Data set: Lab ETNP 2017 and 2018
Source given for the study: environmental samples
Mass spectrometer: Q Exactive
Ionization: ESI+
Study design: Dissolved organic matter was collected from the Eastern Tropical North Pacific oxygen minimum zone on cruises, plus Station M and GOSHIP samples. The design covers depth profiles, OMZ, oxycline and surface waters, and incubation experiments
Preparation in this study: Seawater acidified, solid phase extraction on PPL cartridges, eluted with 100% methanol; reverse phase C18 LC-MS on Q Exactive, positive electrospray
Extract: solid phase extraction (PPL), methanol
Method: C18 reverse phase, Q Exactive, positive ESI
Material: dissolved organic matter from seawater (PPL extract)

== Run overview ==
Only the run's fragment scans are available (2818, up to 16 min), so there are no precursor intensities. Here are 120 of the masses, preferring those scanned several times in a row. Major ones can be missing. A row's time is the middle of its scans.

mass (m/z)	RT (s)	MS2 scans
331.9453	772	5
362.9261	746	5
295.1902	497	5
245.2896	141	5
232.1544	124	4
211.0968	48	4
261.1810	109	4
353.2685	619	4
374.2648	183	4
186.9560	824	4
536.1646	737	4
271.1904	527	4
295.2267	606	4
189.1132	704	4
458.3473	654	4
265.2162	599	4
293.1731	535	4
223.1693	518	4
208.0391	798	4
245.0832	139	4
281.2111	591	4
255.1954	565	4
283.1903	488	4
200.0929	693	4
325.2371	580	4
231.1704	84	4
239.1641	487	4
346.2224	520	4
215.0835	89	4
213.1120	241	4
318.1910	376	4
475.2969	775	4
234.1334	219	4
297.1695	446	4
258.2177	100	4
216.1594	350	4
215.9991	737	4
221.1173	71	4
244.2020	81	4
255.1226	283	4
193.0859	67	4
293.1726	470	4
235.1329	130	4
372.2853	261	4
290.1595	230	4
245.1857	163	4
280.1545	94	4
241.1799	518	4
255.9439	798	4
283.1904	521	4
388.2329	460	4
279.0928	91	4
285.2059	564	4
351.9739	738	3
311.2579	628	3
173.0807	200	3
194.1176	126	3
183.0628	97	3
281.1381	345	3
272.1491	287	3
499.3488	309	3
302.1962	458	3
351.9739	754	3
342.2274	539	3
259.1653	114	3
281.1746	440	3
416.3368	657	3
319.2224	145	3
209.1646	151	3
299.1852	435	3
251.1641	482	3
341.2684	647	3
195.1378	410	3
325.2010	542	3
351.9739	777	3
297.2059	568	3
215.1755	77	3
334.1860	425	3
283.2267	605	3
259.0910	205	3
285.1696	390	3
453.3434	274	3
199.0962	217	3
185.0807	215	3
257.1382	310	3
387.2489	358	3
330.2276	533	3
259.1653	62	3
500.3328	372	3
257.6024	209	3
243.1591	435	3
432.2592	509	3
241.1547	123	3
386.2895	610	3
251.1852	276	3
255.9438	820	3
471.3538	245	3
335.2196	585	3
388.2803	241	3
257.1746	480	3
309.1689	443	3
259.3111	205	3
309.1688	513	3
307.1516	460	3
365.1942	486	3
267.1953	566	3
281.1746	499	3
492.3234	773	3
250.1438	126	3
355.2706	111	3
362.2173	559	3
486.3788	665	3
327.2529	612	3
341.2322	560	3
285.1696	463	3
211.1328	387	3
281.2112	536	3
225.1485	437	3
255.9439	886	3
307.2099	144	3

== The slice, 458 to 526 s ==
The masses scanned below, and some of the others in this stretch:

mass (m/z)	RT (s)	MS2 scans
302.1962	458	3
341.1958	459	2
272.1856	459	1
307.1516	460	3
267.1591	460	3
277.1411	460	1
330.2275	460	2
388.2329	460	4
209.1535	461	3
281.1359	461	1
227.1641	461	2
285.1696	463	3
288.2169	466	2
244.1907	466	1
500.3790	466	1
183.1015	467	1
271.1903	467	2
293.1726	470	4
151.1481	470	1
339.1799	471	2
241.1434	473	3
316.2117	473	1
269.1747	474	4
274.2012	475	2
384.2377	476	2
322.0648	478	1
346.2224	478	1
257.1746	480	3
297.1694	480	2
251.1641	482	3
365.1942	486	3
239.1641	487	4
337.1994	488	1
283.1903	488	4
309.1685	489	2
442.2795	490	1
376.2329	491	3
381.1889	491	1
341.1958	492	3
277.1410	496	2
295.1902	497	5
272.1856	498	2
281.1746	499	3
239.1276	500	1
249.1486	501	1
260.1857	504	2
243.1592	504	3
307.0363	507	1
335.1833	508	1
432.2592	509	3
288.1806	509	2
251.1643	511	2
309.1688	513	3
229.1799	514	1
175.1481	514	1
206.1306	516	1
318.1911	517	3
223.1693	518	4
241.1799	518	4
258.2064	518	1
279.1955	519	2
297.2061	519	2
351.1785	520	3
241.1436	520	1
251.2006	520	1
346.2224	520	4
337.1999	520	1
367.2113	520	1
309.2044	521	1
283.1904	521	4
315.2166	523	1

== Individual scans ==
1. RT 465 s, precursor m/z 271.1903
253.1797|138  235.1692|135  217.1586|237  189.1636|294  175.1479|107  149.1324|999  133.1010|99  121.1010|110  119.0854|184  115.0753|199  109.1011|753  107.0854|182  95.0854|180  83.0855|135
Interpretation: Level 3: related to the [M+H]+ ion of Verrucarol, CC1=CC2OC3CC(O)C(C)(C2(CO)CC1)C31CO1, with +H4 (+4.0313 Da). Formula C15H26O4, [M+H]+. The scaffold is a hypothesis.
Peaks:
- m/z 83.0855 C6H11+ (C9H16O4 lost)
- m/z 95.0854 C7H11+ (C8H16O4 lost)
- m/z 107.0854 C8H11+ (C7H16O4 lost)
- m/z 109.1011 C8H13+ (C7H14O4 lost)
- m/z 119.0854 C9H11+
- m/z 133.1010 C10H13+
- m/z 149.1324 C11H17+ (C4H10O4 lost)
- m/z 175.1479 C13H19+
- m/z 189.1636 C14H21+
- m/z 217.1586 C15H21O+ (3 H2O lost)
- m/z 235.1692 C15H23O2+ (2 H2O lost)
- m/z 253.1797 C15H25O3+ (H2O lost)

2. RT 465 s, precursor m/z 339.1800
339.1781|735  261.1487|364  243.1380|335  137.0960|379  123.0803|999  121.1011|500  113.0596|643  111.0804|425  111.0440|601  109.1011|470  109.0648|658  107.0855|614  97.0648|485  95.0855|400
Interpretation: C18H27O6+; most likely C18H26O6 as [M+H]+. No structure assigned. (p = 0.87).
Peaks:
- m/z 95.0855 C7H11+
- m/z 97.0648 C6H9O+
- m/z 107.0855 C8H11+
- m/z 109.0648 C7H9O+
- m/z 109.1011 C8H13+
- m/z 111.0440 C6H7O2+
- m/z 111.0804 C7H11O+
- m/z 113.0596 C6H9O2+
- m/z 243.1380 C16H19O2+
- m/z 261.1487 C16H21O3+ (C2H6O3 lost)
- m/z 339.1781 C18H27O6+ precursor

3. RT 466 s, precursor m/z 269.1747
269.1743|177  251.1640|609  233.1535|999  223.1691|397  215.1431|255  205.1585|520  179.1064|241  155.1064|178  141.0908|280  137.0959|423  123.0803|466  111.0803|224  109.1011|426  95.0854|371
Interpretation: Ion formula C15H25O4+; adduct and structure open. (p = 0.99).
Peaks:
- m/z 95.0854 C7H11+ (C8H14O4 lost)
- m/z 109.1011 C8H13+ (C7H12O4 lost)
- m/z 111.0803 C7H11O+ (C8H14O3 lost)
- m/z 141.0908 C8H13O2+ (C7H12O2 lost)
- m/z 155.1064 C9H15O2+ (C6H10O2 lost)
- m/z 179.1064 C11H15O2+ (C4H10O2 lost)
- m/z 205.1585 C14H21O+ (CH2O2 + H2O lost)
- m/z 215.1431 C15H19O+ (3 H2O lost)
- m/z 223.1691 C14H23O2+ (CH2O2 lost)
- m/z 233.1535 C15H21O2+ (2 H2O lost)
- m/z 251.1640 C15H23O3+ (H2O lost)
- m/z 269.1743 C15H25O4+ precursor

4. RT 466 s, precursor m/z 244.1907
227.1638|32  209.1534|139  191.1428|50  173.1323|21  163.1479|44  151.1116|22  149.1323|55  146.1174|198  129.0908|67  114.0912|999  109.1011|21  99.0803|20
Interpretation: C13H26NO3+; most likely C13H25NO3 as [M+H]+. No structure assigned. (p = 0.84). Likely class: Fatty Acyls.
Candidates for C13H25NO3 [M+H]+, with the chance of each:
- 32% methyl 6-(hexanoylamino)hexanoate, CCCCCC(=O)NCCCCCC(=O)OC
- 6% 6-(heptanoylamino)hexanoic acid, CCCCCCC(=O)NCCCCCC(=O)O
- 4% methyl 6-(4-methylpentanoylamino)hexanoate, COC(=O)CCCCCNC(=O)CCC(C)C
- 58% other
Peaks:
- m/z 114.0912 C6H12NO+ (C7H14O2 lost)
- m/z 129.0908 C7H13O2+ (C6H13NO lost)
- m/z 146.1174 C7H16NO2+ (C6H10O lost)
- m/z 149.1323 C11H17+
- m/z 163.1479 C12H19+
- m/z 191.1428 C13H19O+ (2 H2O + NH3 lost)
- m/z 209.1534 C13H21O2+ (H2O + NH3 lost)

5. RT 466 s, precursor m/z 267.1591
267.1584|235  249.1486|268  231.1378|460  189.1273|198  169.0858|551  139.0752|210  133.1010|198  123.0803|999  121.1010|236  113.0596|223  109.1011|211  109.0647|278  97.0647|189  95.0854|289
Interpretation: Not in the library, but it fragments like 1,2-Dihydro-alpha-santonin (CC1=C2C3OC(=O)C(C)C3CCC2(C)CCC1=O) offset by +18.0106 = +H2O. Ion formula C15H23O4+. The formula is firmer than the structure.
Peaks:
- m/z 95.0854 C7H11+ (C8H12O4 lost)
- m/z 97.0647 C6H9O+ (C9H14O3 lost)
- m/z 109.0647 C7H9O+ (C8H14O3 lost)
- m/z 109.1011 C8H13+ (C7H10O4 lost)
- m/z 133.1010 C10H13+ (C5H10O4 lost)
- m/z 139.0752 C8H11O2+ (C7H12O2 lost)
- m/z 169.0858 C9H13O3+ (C6H10O lost)
- m/z 189.1273 C13H17O+ (C2H6O3 lost)
- m/z 231.1378 C15H19O2+ (2 H2O lost)
- m/z 249.1486 C15H21O3+ (H2O lost)
- m/z 267.1584 C15H23O4+ precursor

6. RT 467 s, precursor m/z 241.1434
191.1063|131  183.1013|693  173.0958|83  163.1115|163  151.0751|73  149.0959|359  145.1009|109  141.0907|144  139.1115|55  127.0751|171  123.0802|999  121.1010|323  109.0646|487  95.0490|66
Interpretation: Ion formula C13H21O4+; adduct and structure open. (p = 1.00).
Peaks:
- m/z 95.0490 C6H7O+ (C7H14O3 lost)
- m/z 109.0646 C7H9O+ (C6H12O3 lost)
- m/z 127.0751 C7H11O2+ (C6H10O2 lost)
- m/z 139.1115 C9H15O+ (C4H6O3 lost)
- m/z 141.0907 C8H13O2+ (C5H8O2 lost)
- m/z 145.1009 C11H13+
- m/z 149.0959 C10H13O+ (C3H8O3 lost)
- m/z 151.0751 C9H11O2+ (C4H10O2 lost)
- m/z 163.1115 C11H15O+ (C2H6O3 lost)
- m/z 173.0958 C12H13O+
- m/z 183.1013 C10H15O3+ (C3H6O lost)
- m/z 191.1063 C12H15O2+

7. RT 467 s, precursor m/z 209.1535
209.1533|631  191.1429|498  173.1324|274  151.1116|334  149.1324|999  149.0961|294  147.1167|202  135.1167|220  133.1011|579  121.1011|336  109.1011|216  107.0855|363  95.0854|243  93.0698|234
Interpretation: Ion formula C13H21O2+; adduct and structure open. (p = 1.00).
Peaks:
- m/z 93.0698 C7H9+ (C6H12O2 lost)
- m/z 95.0854 C7H11+ (C6H10O2 lost)
- m/z 107.0855 C8H11+ (C5H10O2 lost)
- m/z 109.1011 C8H13+ (C5H8O2 lost)
- m/z 133.1011 C10H13+ (C3H8O2 lost)
- m/z 135.1167 C10H15+ (C3H6O2 lost)
- m/z 147.1167 C11H15+ (C2H6O2 lost)
- m/z 149.0961 C10H13O+ (C3H8O lost)
- m/z 149.1324 C11H17+ (C2H4O2 lost)
- m/z 151.1116 C10H15O+ (C3H6O lost)
- m/z 173.1324 C13H17+ (2 H2O lost)
- m/z 191.1429 C13H19O+ (H2O lost)
- m/z 209.1533 C13H21O2+ precursor

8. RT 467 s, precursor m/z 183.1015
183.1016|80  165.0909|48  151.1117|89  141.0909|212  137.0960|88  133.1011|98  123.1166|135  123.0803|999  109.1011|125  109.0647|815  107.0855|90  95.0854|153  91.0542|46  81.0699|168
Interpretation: Ion formula C10H15O3+; adduct and structure open. (p = 0.99).
Peaks:
- m/z 81.0699 C6H9+ (C4H6O3 lost)
- m/z 91.0542 C7H7+ (C3H8O3 lost)
- m/z 95.0854 C7H11+ (C3H4O3 lost)
- m/z 107.0855 C8H11+ (C2H4O3 lost)
- m/z 109.0647 C7H9O+ (C3H6O2 lost)
- m/z 109.1011 C8H13+ (C2H2O3 lost)
- m/z 141.0909 C8H13O2+ (C2H2O lost)
- m/z 165.0909 C10H13O2+ (H2O lost)
- m/z 183.1016 C10H15O3+ precursor

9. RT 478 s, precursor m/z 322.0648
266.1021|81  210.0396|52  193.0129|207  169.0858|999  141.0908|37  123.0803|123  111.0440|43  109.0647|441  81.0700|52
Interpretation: Small ions: 109.0647 C7H9O+, 81.0700 C6H9+. Formula: undetermined. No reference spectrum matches.

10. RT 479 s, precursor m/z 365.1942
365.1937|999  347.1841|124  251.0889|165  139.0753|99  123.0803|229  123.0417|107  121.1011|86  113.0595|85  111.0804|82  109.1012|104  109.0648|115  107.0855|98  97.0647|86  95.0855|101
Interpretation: Tentative composition C20H29O6+. A better scan would help confirm this. (p = 0.80).
Peaks:
- m/z 95.0855 C7H11+
- m/z 97.0647 C6H9O+
- m/z 107.0855 C8H11+
- m/z 109.0648 C7H9O+
- m/z 109.1012 C8H13+
- m/z 111.0804 C7H11O+
- m/z 113.0595 C6H9O2+
- m/z 139.0753 C8H11O2+
- m/z 365.1937 C20H29O6+ precursor

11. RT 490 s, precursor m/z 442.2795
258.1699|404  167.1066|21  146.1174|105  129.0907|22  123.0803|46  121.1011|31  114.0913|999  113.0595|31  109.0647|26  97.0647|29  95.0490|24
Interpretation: Tentative composition C23H40NO7+. (p = 0.69).
Peaks:
- m/z 114.0913 C6H12NO+
- m/z 146.1174 C7H16NO2+
- m/z 258.1699 C13H24NO4+ (C10H16O3 lost)

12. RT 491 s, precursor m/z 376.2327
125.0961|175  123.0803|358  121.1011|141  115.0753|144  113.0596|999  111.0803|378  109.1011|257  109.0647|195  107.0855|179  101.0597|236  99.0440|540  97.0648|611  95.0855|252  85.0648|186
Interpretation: C18H34NO7+; most likely C18H30O7 as [M+NH4]+. No structure assigned. (p = 0.89).
Peaks:
- m/z 85.0648 C5H9O+
- m/z 95.0855 C7H11+
- m/z 97.0648 C6H9O+
- m/z 99.0440 C5H7O2+
- m/z 101.0597 C5H9O2+
- m/z 107.0855 C8H11+
- m/z 109.0647 C7H9O+
- m/z 109.1011 C8H13+
- m/z 111.0803 C7H11O+
- m/z 113.0596 C6H9O2+
- m/z 115.0753 C6H11O2+
- m/z 125.0961 C8H13O+

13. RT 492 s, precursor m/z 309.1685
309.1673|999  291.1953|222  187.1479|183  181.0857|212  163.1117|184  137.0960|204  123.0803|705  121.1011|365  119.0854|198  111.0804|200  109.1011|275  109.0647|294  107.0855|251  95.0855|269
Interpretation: Mass differences fit C6H10O4 to 163.1117. Small ions: 163.1117 C11H15O+, 119.0854 C9H11+, 111.0804 C7H11O+, 109.1011 C8H13+, 109.0647 C7H9O+, 107.0855 C8H11+, 95.0855 C7H11+. Formula: undetermined. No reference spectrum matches.

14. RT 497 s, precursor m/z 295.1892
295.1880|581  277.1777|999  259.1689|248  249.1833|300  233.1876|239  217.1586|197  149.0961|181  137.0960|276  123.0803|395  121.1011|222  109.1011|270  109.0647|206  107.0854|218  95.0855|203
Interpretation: Mass differences fit H2O to 277.1777, 2 H2O to 259.1689, CH2O2 to 249.1833. Small ions: 149.0961 C10H13O+, 109.1011 C8H13+, 109.0647 C7H9O+, 107.0854 C8H11+, 95.0855 C7H11+. Formula: undetermined. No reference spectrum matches.

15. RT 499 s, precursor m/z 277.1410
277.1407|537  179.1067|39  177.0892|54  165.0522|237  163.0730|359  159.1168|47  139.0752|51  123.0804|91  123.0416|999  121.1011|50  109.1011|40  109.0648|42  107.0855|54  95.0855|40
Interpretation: C14H22NaO4+; most likely C14H22O4 as [M+Na]+. No structure assigned. (p = 0.80).
Peaks:
- m/z 95.0855 C7H11+ (C7H11NaO4 lost)
- m/z 107.0855 C8H11+ (C6H11NaO4 lost)
- m/z 109.0648 C7H9O+ (C7H13NaO3 lost)
- m/z 123.0416 C5H8NaO2+ (C9H14O2 lost)
- m/z 139.0752 C8H11O2+ (C6H11NaO2 lost)
- m/z 159.1168 C12H15+
- m/z 163.0730 C8H12NaO2+ (C6H10O2 lost)
- m/z 165.0522 C7H10NaO3+ (C7H12O lost)
- m/z 177.0892 C9H14NaO2+ (C5H8O2 lost)
- m/z 277.1407 C14H22NaO4+ precursor

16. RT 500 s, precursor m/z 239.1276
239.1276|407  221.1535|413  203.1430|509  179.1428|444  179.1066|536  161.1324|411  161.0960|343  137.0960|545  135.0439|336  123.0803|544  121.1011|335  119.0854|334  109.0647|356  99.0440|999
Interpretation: Tentative composition C13H19O4+. (p = 0.79).
Peaks:
- m/z 99.0440 C5H7O2+ (C8H12O2 lost)
- m/z 109.0647 C7H9O+ (C6H10O3 lost)
- m/z 119.0854 C9H11+ (C4H8O4 lost)
- m/z 135.0439 C8H7O2+ (C5H12O2 lost)
- m/z 161.0960 C11H13O+ (C2H6O3 lost)
- m/z 161.1324 C12H17+ (CH2O4 lost)
- m/z 179.1066 C11H15O2+ (C2H4O2 lost)
- m/z 239.1276 C13H19O4+ precursor

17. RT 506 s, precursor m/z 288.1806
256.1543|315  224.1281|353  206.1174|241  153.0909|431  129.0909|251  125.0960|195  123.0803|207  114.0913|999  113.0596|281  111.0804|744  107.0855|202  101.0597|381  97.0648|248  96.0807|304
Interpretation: C14H26NO5+; most likely C14H25NO5 as [M+H]+. No structure assigned. (p = 0.83).
Peaks:
- m/z 96.0807 C6H10N+ (C8H16O5 lost)
- m/z 97.0648 C6H9O+ (C8H17NO4 lost)
- m/z 101.0597 C5H9O2+ (C9H17NO3 lost)
- m/z 107.0855 C8H11+ (C6H15NO5 lost)
- m/z 111.0804 C7H11O+ (C7H15NO4 lost)
- m/z 113.0596 C6H9O2+ (C8H17NO3 lost)
- m/z 114.0913 C6H12NO+ (C8H14O4 lost)
- m/z 125.0960 C8H13O+ (C6H13NO4 lost)
- m/z 129.0909 C7H13O2+ (C7H13NO3 lost)
- m/z 153.0909 C9H13O2+ (C5H13NO3 lost)
- m/z 206.1174 C12H16NO2+
- m/z 224.1281 C12H18NO3+
- m/z 256.1543 C13H22NO4+ (CH4O lost)

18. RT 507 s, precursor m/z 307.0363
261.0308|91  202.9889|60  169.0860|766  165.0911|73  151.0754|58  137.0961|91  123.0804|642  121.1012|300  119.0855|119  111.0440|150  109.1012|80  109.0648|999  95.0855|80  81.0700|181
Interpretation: Small ions: 111.0440 C6H7O2+, 109.0648 C7H9O+, 95.0855 C7H11+, 81.0700 C6H9+. Formula: undetermined. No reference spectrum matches.

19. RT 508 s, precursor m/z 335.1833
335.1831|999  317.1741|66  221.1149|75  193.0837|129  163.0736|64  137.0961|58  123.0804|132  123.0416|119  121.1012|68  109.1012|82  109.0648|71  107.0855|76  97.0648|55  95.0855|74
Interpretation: Tentative composition C17H28NaO5+. The call may need more than this one scan. (p = 0.61).
Peaks:
- m/z 95.0855 C7H11+
- m/z 97.0648 C6H9O+
- m/z 107.0855 C8H11+
- m/z 109.0648 C7H9O+
- m/z 109.1012 C8H13+
- m/z 123.0416 C5H8NaO2+
- m/z 163.0736 C8H12NaO2+ (C9H16O3 lost)
- m/z 193.0837 C9H14NaO3+ (C8H14O2 lost)
- m/z 221.1149 C11H18NaO3+ (C6H10O2 lost)
- m/z 335.1831 C17H28NaO5+ precursor

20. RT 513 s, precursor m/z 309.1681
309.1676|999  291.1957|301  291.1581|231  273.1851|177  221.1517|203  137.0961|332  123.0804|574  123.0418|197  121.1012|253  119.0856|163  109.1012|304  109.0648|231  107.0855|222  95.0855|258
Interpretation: Tentative composition C15H26NaO5+. Another ion of the same compound would help confirm this. (p = 0.81).
Peaks:
- m/z 95.0855 C7H11+
- m/z 107.0855 C8H11+
- m/z 109.0648 C7H9O+
- m/z 109.1012 C8H13+
- m/z 119.0856 C9H11+
- m/z 123.0418 C5H8NaO2+ (C10H18O3 lost)
- m/z 221.1517 C12H22NaO2+ (C3H4O3 lost)
- m/z 309.1676 C15H26NaO5+ precursor

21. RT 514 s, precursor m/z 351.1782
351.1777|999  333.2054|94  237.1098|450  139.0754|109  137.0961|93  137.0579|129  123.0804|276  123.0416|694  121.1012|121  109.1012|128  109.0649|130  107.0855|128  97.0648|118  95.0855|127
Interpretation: Small ions: 139.0754 C8H11O2+, 109.1012 C8H13+, 109.0649 C7H9O+, 107.0855 C8H11+, 97.0648 C6H9O+, 95.0855 C7H11+. Tentative formulas, best first: C17H28NaO6+, score 0.11. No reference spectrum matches.

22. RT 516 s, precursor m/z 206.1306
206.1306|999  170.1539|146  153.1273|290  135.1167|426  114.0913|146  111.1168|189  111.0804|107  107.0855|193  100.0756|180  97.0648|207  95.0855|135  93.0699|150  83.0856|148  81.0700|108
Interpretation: Tentative composition C10H21ClNO+. (p = 0.80).
Peaks:
- m/z 81.0700 C6H9+
- m/z 83.0856 C6H11+ (C4H10ClNO lost)
- m/z 93.0699 C7H9+
- m/z 95.0855 C7H11+
- m/z 97.0648 C6H9O+
- m/z 100.0756 C5H10NO+ (C5H11Cl lost)
- m/z 107.0855 C8H11+
- m/z 111.0804 C7H11O+
- m/z 111.1168 C8H15+ (C2H6ClNO lost)
- m/z 114.0913 C6H12NO+ (C4H9Cl lost)
- m/z 170.1539 C10H20NO+ (HCl lost)
- m/z 206.1306 C10H21ClNO+ precursor

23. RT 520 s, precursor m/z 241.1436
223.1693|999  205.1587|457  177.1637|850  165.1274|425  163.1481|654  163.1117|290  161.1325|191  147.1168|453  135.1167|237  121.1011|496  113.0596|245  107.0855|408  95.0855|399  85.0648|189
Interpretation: C13H21O4+; most likely C13H20O4 as [M+H]+. No structure assigned. (p = 0.79).
Peaks:
- m/z 85.0648 C5H9O+ (C8H12O3 lost)
- m/z 95.0855 C7H11+ (C6H10O4 lost)
- m/z 107.0855 C8H11+ (C5H10O4 lost)
- m/z 113.0596 C6H9O2+ (C7H12O2 lost)
- m/z 135.1167 C10H15+ (C3H6O4 lost)
- m/z 147.1168 C11H15+ (C2H6O4 lost)
- m/z 161.1325 C12H17+ (CH4O4 lost)
- m/z 163.1117 C11H15O+ (C2H6O3 lost)
- m/z 163.1481 C12H19+ (CH2O4 lost)
- m/z 165.1274 C11H17O+ (C2H4O3 lost)

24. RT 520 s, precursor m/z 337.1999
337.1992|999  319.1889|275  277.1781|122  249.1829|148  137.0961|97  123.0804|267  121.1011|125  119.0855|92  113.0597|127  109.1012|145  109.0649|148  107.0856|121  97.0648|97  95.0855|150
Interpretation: Ion formula C19H29O5+; adduct and structure open. Another ion of the same compound would help confirm this. (p = 0.96).
Peaks:
- m/z 95.0855 C7H11+
- m/z 97.0648 C6H9O+
- m/z 107.0856 C8H11+
- m/z 109.0649 C7H9O+
- m/z 109.1012 C8H13+
- m/z 113.0597 C6H9O2+
- m/z 119.0855 C9H11+
- m/z 337.1992 C19H29O5+ precursor

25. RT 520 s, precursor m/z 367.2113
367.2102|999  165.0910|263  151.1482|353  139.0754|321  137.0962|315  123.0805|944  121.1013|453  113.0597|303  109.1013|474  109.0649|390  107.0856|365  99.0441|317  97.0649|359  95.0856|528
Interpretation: Tentative composition C20H31O6+. (p = 0.82).
Peaks:
- m/z 95.0856 C7H11+
- m/z 97.0649 C6H9O+
- m/z 99.0441 C5H7O2+
- m/z 107.0856 C8H11+
- m/z 109.0649 C7H9O+
- m/z 109.1013 C8H13+
- m/z 113.0597 C6H9O2+
- m/z 139.0754 C8H11O2+
- m/z 151.1482 C11H19+
- m/z 165.0910 C10H13O2+
- m/z 367.2102 C20H31O6+ precursor

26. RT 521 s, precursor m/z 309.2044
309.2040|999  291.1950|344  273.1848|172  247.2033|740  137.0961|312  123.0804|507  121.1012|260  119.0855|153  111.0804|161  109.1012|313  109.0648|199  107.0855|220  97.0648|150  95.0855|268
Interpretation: Mass differences fit H2O to 291.1950. Small ions: 119.0855 C9H11+, 111.0804 C7H11O+, 109.1012 C8H13+, 109.0648 C7H9O+, 107.0855 C8H11+, 97.0648 C6H9O+, 95.0855 C7H11+. Formula: undetermined. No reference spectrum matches.

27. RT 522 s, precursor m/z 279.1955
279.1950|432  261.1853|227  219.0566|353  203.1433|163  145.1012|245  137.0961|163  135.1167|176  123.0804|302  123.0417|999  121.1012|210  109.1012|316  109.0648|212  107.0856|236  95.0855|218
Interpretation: Ion formula C17H27O3+; adduct and structure open. (p = 1.00).
Peaks:
- m/z 95.0855 C7H11+ (C10H16O3 lost)
- m/z 107.0856 C8H11+ (C9H16O3 lost)
- m/z 109.0648 C7H9O+ (C10H18O2 lost)
- m/z 109.1012 C8H13+ (C9H14O3 lost)
- m/z 135.1167 C10H15+ (C7H12O3 lost)
- m/z 145.1012 C11H13+ (C6H14O3 lost)
- m/z 203.1433 C14H19O+ (C3H8O2 lost)
- m/z 261.1853 C17H25O2+ (H2O lost)
- m/z 279.1950 C17H27O3+ precursor

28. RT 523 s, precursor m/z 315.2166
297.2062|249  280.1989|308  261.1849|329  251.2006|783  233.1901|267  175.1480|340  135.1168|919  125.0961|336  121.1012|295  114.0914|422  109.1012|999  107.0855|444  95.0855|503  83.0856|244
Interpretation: C17H31O5+; most likely C17H30O5 as [M+H]+. No structure assigned. (p = 0.89).
Peaks:
- m/z 83.0856 C6H11+
- m/z 95.0855 C7H11+
- m/z 107.0855 C8H11+
- m/z 109.1012 C8H13+
- m/z 125.0961 C8H13O+ (C9H18O4 lost)
- m/z 135.1168 C10H15+ (C7H16O5 lost)
- m/z 233.1901 C16H25O+
- m/z 251.2006 C16H27O2+ (CH2O2 + H2O lost)
- m/z 261.1849 C17H25O2+ (3 H2O lost)
- m/z 297.2062 C17H29O4+ (H2O lost)

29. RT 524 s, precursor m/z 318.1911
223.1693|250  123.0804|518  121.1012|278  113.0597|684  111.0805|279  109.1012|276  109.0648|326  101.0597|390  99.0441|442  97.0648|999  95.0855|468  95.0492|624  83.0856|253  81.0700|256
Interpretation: C15H28NO6+; most likely C15H24O6 as [M+NH4]+. No structure assigned. (p = 0.82).
Peaks:
- m/z 81.0700 C6H9+
- m/z 83.0856 C6H11+
- m/z 95.0492 C6H7O+
- m/z 95.0855 C7H11+
- m/z 97.0648 C6H9O+
- m/z 99.0441 C5H7O2+
- m/z 101.0597 C5H9O2+
- m/z 109.0648 C7H9O+
- m/z 109.1012 C8H13+
- m/z 111.0805 C7H11O+
- m/z 113.0597 C6H9O2+
- m/z 223.1693 C14H23O2+ (CH5NO4 lost)

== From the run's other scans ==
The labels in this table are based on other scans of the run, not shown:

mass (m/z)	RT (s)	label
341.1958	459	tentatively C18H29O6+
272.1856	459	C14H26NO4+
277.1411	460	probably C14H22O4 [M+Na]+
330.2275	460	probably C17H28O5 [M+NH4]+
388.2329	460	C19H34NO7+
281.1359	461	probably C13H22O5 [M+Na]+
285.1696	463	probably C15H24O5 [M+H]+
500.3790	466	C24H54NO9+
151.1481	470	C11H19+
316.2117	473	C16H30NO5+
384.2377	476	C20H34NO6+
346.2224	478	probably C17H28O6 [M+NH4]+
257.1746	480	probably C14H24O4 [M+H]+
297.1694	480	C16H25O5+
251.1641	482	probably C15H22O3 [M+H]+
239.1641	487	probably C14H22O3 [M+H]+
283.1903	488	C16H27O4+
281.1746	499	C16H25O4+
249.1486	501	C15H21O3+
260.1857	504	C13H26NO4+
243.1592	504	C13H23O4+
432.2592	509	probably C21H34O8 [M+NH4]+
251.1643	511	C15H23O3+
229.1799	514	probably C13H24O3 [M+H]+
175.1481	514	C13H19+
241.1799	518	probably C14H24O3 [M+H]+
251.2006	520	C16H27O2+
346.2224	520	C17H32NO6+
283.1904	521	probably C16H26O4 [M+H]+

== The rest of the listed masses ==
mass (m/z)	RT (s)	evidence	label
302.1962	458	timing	probably [M+NH4]+ of the molecule that gives 285.1696 (C15H24O5)
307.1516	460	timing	probably [M+Na]+ of the molecule that gives 285.1696 (C15H24O5)
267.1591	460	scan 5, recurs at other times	C15H23O4+ (perhaps background, or a peak's tail)
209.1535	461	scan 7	C13H21O2+
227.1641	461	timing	probably [M+H-NH3]+ of the molecule that gives 244.1907 (C13H25NO3)
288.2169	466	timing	probably [M+NH4]+ of the molecule that gives 271.1903 (C15H26O4)
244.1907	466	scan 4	probably C13H25NO3 [M+H]+
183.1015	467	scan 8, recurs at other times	C10H15O3+ (perhaps background, or a peak's tail)
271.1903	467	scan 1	probably C15H26O4 [M+H]+
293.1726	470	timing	probably [M+Na]+ of the molecule that gives 271.1903 (C15H26O4)
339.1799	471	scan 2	probably C18H26O6 [M+H]+
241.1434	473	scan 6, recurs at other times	C13H21O4+ (perhaps background, or a peak's tail)
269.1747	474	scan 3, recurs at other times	C15H25O4+ (perhaps background, or a peak's tail)
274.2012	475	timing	probably [M+NH4]+ of the molecule that gives 257.1746 (C14H24O4)
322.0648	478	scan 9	unknown
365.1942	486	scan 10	tentatively C20H29O6+
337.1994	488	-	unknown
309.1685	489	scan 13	unknown
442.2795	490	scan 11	tentatively C23H40NO7+
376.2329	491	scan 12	probably C18H30O7 [M+NH4]+
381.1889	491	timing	probably [M+Na]+ of the molecule that gives 376.2329 (C18H30O7)
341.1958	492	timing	probably [M+H-H2O]+ of the molecule that gives 376.2329 (C18H30O7)
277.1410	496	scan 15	probably C14H22O4 [M+Na]+
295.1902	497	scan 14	unknown
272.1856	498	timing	probably [M+NH4]+ of the molecule that gives 277.1410 (C14H22O4)
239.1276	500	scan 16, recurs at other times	tentatively C13H19O4+ (perhaps background, or a peak's tail)
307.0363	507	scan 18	unknown
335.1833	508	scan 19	tentatively C17H28NaO5+
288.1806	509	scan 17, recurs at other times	probably C14H25NO5 [M+H]+ (perhaps background, or a peak's tail)
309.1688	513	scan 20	tentatively C15H26NaO5+
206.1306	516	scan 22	tentatively C10H21ClNO+
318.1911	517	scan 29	probably C15H24O6 [M+NH4]+
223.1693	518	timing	probably [M+H-H2O]+ of the molecule that gives 241.1799 (C14H24O3)
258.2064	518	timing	probably [M+NH4]+ of the molecule that gives 241.1799 (C14H24O3)
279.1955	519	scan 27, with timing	probably [M+H-2H2O]+ of the molecule that gives 315.2166 (C17H30O5)
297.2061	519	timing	probably [M+H-H2O]+ of the molecule that gives 315.2166 (C17H30O5)
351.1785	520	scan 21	unknown
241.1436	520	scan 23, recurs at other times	probably C13H20O4 [M+H]+ (perhaps background, or a peak's tail)
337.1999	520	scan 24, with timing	probably C19H29O5+, though it may just be [M+Na]+ of the molecule that gives 315.2166 (C17H30O5)
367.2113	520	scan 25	tentatively C20H31O6+
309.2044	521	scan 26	unknown
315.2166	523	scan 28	probably C17H30O5 [M+H]+

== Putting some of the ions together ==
- At 463 s, 3 masses probably come from one molecule, C15H24O5: 285.1696 [M+H]+, 307.1516 [M+Na]+ and 302.1962 [M+NH4]+.
- At 466 s, 2 masses probably come from one molecule, C13H25NO3: 244.1907 [M+H]+ and 227.1641 [M+H-NH3]+.
- At 467 s, 3 masses probably come from one molecule, C15H26O4: 271.1903 [M+H]+, 293.1726 [M+Na]+ and 288.2169 [M+NH4]+.
- At 480 s, 2 masses probably come from one molecule, C14H24O4: 257.1746 [M+H]+ and 274.2012 [M+NH4]+.
- At 491 s, 3 masses probably come from one molecule, C18H30O7: 376.2329 [M+NH4]+, 381.1889 [M+Na]+ and 341.1958 [M+H-H2O]+.
- At 496 s, 2 masses probably come from one molecule, C14H22O4: 277.1410 [M+Na]+ and 272.1856 [M+NH4]+.
- At 518 s, 3 masses probably come from one molecule, C14H24O3: 241.1799 [M+H]+, 258.2064 [M+NH4]+ and 223.1693 [M+H-H2O]+.
- At 523 s, 3 masses probably come from one molecule, C17H30O5: 315.2166 [M+H]+, 297.2061 [M+H-H2O]+ and 279.1955 [M+H-2H2O]+.